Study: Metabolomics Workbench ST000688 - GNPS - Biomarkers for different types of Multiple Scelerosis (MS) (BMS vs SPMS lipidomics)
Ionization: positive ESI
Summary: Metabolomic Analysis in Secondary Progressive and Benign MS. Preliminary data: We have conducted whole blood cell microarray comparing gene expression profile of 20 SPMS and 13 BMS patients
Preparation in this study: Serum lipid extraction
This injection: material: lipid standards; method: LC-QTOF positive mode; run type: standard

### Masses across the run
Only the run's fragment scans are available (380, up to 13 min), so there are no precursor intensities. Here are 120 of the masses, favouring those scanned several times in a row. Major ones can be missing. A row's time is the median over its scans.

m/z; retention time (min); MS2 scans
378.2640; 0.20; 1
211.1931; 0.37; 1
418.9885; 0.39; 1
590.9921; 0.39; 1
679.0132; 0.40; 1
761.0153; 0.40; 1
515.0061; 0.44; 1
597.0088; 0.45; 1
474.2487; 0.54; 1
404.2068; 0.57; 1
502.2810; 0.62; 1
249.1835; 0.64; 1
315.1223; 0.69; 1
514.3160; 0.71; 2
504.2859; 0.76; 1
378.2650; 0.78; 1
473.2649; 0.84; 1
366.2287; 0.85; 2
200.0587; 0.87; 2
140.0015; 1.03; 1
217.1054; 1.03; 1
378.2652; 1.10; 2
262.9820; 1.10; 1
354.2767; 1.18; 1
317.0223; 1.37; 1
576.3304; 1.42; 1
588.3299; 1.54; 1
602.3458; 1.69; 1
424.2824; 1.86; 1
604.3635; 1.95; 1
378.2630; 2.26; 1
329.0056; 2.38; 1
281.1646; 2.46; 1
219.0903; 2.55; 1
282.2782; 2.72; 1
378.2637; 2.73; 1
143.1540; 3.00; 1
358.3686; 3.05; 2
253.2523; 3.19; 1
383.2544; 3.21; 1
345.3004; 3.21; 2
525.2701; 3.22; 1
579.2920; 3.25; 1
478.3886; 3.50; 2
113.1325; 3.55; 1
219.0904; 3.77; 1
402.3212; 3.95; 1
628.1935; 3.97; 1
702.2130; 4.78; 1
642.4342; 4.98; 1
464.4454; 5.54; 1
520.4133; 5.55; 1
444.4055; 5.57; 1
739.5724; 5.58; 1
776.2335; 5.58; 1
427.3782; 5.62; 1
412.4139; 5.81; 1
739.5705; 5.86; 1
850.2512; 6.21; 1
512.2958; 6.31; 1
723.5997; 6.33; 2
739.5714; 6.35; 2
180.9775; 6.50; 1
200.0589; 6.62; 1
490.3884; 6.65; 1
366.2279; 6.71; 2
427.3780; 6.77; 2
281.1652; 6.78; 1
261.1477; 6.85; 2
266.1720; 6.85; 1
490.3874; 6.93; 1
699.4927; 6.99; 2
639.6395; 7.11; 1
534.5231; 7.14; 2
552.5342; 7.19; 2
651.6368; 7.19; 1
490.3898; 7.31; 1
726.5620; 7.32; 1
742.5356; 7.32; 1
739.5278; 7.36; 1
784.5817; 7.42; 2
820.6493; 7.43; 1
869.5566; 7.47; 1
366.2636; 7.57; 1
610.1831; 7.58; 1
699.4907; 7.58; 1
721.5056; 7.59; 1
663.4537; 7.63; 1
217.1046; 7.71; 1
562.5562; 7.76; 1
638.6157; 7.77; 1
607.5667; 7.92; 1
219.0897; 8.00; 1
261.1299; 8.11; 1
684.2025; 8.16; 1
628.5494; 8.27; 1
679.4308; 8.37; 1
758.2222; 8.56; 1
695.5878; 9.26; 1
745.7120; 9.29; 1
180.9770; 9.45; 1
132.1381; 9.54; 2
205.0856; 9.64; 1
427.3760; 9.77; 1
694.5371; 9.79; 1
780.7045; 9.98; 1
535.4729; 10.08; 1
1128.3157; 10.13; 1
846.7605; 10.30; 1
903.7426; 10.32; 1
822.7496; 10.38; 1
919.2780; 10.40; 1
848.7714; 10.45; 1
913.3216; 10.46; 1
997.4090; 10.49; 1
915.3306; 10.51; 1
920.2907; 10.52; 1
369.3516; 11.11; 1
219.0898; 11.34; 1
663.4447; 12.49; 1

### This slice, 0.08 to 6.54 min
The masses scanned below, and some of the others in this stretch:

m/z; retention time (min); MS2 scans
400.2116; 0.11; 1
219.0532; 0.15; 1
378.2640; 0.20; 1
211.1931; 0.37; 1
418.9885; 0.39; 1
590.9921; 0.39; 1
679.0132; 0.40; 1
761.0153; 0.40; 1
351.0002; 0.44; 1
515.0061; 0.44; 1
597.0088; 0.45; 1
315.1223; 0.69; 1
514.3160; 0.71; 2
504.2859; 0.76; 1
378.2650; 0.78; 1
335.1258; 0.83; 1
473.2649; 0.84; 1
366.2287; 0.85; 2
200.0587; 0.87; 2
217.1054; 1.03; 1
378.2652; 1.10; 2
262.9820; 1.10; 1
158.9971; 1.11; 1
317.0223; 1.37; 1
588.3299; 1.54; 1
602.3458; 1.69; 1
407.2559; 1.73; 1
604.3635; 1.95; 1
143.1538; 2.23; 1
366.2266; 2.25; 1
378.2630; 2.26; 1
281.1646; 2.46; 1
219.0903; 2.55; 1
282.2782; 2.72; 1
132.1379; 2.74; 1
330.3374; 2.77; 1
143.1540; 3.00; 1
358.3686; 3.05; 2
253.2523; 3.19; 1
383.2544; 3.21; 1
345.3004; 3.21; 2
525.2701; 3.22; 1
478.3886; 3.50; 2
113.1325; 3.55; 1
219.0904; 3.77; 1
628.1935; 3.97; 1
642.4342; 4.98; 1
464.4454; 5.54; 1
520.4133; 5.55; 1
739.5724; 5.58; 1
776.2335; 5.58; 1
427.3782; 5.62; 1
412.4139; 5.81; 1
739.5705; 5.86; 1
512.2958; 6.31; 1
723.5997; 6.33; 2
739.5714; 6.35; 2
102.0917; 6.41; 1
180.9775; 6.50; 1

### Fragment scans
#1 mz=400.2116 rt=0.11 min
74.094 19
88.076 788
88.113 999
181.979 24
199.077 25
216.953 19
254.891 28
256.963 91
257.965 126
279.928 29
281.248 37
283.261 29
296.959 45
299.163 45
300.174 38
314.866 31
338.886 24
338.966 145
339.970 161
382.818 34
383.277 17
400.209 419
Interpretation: By mass alone: 88.113 C5H14N+, 88.076 C4H10NO+. Ranked ion formulas (unconfirmed): C23H30NO5+, score 0.23. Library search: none.

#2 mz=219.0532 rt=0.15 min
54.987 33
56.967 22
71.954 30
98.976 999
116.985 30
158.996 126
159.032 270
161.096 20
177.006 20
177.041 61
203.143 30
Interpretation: Likely metal adduct ion. Estimated probability 0.60.

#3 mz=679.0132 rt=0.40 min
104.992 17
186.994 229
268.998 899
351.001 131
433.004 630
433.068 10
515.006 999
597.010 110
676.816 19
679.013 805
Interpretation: Likely salt cluster ion: C16H24O16Na9+. Estimated probability 0.87.

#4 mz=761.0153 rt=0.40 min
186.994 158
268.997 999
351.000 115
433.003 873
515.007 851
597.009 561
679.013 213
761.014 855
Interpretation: Likely salt cluster ion: C18H27O18Na10+. Estimated probability 0.86.

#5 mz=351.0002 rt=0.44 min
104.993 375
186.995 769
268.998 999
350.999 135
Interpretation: Likely salt cluster ion: C8H12O8Na5+. Estimated probability 0.88.

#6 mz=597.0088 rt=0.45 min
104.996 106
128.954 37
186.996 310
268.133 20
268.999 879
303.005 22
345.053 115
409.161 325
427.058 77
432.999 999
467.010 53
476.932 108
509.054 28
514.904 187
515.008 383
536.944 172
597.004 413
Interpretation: Likely salt cluster ion: C14H21O14Na8+. Estimated probability 0.87.

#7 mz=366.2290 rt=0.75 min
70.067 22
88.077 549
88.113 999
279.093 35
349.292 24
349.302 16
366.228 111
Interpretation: By mass alone: 88.113 C5H14N+, 88.077 C4H10NO+. Ranked ion formulas (unconfirmed): C20H32NO5+, score 0.25. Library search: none.

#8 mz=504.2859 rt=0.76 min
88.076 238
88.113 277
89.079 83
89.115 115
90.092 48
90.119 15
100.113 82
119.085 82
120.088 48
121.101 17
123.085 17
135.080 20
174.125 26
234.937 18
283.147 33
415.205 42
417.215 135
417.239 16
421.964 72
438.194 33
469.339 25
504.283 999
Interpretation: By mass alone: 121.101 C9H13+, 100.113 C6H14N+, 90.092 C4H12NO+, 88.113 C5H14N+, 88.076 C4H10NO+. Formula: undetermined. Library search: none.

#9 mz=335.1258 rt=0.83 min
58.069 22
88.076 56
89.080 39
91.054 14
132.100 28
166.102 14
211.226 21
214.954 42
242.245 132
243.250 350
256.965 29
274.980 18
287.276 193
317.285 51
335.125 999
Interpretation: Ion formula C19H20NaO4+; adduct and structure open. This ion alone may not settle the call.

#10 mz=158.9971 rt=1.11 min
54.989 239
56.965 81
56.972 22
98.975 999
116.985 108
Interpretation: Likely inorganic or metal-containing ion. Estimated probability 0.80.

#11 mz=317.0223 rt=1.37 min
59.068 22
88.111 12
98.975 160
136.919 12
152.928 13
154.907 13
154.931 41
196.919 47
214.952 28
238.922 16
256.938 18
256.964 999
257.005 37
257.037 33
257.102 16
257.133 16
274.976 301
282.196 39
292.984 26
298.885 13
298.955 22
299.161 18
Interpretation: Likely inorganic or metal-containing ion. Estimated probability 0.80.

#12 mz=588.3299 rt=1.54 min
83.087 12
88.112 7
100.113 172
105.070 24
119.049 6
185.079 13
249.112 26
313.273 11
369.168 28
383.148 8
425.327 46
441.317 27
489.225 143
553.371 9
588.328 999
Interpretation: By mass alone: 105.070 C8H9+, 100.113 C6H14N+, 83.087 C6H11+. Ranked ion formulas (unconfirmed): C29H51NO9P+, score 0.19; C36H46NO6+, score 0.10. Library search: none.

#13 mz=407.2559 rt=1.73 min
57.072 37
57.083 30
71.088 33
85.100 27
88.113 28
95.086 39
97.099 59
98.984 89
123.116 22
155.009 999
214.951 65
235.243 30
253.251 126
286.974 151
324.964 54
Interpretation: Ranked ion formulas (unconfirmed): C20H40O6P+, score 0.38. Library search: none.

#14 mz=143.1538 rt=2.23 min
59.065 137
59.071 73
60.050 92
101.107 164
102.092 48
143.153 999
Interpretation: Ion C8H19N2+, likely [M+H]+ of C8H18N2; structure open.

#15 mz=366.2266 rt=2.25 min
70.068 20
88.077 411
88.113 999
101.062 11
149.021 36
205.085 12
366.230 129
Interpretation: Ranked ion formulas (unconfirmed): C20H32NO5+, score 0.63. If C20H32NO5+: assigned product ions: 88.113 C5H14N+, 88.077 C4H10NO+. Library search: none.

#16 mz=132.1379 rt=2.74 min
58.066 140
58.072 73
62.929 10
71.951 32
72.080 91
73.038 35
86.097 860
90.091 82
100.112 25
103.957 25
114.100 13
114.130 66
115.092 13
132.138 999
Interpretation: Ion C7H18NO+, likely [M+H]+ of C7H17NO; structure open. Estimated probability 0.77. Likely class: Organonitrogen compounds.
Structure candidates for C7H17NO [M+H]+, most likely first:
N-methyl-N-propylpropan-1-amine oxide, CCC[N+](C)([O-])CCC (in silico) (13%)
none of these (87%)
Peak formulas, by exact mass:
m/z 132.138 precursor
m/z 90.091 C4H12NO+
m/z 86.097 C5H12N+
m/z 72.080 C4H10N+
m/z 58.066 C3H8N+

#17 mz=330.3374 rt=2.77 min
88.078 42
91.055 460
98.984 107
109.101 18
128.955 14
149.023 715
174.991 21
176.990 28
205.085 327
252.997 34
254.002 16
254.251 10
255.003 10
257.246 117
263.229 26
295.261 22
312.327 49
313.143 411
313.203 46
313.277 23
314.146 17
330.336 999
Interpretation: Tentative composition C20H44NO2+.

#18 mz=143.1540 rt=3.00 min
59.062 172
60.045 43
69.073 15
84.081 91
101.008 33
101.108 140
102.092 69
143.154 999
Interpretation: Ion C8H19N2+, likely [M+H]+ of C8H18N2; structure open.

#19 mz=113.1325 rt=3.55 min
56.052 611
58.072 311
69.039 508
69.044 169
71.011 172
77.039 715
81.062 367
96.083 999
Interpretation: Tentative composition C8H17+.

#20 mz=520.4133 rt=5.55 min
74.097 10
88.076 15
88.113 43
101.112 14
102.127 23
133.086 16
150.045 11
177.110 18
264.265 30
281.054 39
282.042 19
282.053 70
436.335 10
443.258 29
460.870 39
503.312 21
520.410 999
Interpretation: By mass alone: 102.127 C6H16N+, 88.113 C5H14N+, 88.076 C4H10NO+, 74.097 C4H12N+. Formula: undetermined. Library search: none.

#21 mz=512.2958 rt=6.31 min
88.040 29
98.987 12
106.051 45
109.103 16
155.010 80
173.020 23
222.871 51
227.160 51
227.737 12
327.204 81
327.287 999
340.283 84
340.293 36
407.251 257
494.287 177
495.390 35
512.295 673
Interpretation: A weak lead: LPS 17:0, C23H46NO9P, [M+H]+. Estimated probability 0.69.
Peak formulas, by exact mass:
m/z 512.295 precursor
m/z 494.287 C23H45NO8P+
m/z 340.283 C20H38NO3+
m/z 327.287 C20H39O3+
m/z 155.010 C3H8O5P+
m/z 106.051 C3H8NO3+

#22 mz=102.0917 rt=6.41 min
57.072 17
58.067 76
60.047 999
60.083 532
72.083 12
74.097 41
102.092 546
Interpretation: Tentative composition C5H12NO+.

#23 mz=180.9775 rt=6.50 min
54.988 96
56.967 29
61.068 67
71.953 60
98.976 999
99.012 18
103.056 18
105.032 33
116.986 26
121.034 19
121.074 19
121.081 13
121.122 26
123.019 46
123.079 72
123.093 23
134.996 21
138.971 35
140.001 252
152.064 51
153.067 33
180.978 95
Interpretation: Likely inorganic or metal-containing ion. Estimated probability 0.80.

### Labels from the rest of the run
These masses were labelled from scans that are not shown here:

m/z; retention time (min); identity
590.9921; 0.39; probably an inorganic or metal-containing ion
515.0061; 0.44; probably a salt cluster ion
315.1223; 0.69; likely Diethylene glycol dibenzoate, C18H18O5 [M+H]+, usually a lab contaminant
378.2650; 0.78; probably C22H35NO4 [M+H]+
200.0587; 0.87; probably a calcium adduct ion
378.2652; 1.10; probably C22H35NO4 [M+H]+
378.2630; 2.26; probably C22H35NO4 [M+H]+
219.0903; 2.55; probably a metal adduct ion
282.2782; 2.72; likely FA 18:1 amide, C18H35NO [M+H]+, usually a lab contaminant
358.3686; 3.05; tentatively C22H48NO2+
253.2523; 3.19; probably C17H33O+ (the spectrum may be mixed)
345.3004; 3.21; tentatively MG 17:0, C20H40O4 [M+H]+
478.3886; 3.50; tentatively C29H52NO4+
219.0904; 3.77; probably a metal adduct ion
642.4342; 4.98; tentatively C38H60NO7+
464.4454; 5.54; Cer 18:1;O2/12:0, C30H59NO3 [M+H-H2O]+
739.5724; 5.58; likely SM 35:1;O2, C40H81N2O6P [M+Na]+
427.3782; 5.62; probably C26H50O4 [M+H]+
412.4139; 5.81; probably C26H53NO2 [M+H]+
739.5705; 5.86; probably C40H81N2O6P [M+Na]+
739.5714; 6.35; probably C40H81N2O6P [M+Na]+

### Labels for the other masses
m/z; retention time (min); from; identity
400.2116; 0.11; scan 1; unknown
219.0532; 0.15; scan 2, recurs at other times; probably a metal adduct ion (perhaps background, or a peak's tail)
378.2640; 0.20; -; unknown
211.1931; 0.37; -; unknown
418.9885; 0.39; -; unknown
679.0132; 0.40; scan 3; probably a salt cluster ion
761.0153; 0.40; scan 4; probably a salt cluster ion
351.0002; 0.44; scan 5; probably a salt cluster ion
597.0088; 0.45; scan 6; probably a salt cluster ion
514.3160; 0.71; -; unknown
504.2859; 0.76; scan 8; unknown
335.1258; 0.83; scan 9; probably C19H20NaO4+
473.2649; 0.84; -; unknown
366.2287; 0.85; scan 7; unknown
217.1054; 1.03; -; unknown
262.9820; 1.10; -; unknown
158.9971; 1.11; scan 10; probably an inorganic or metal-containing ion
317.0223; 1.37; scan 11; probably an inorganic or metal-containing ion
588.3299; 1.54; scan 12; unknown
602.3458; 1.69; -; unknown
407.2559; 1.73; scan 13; unknown
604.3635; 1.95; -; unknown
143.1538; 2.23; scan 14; probably C8H18N2 [M+H]+
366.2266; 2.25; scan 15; unknown
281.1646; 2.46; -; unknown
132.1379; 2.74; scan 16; probably C7H17NO [M+H]+
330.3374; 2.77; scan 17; tentatively C20H44NO2+
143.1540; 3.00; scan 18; probably C8H18N2 [M+H]+
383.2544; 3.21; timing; probably [M+K]+ of the molecule that gives 345.3004 (tentatively MG 17:0)
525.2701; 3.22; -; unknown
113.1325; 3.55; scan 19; tentatively C8H17+
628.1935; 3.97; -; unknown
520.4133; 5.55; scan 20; unknown
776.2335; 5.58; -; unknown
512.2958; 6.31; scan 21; tentatively LPS 17:0, C23H46NO9P [M+H]+
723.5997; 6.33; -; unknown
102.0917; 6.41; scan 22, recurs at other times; tentatively C5H12NO+ (perhaps background, or a peak's tail)
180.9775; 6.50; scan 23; probably an inorganic or metal-containing ion

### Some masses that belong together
- At 3.21 min, 2 masses probably come from one molecule, tentatively MG 17:0 (C20H40O4): 345.3004 [M+H]+ and 383.2544 [M+K]+.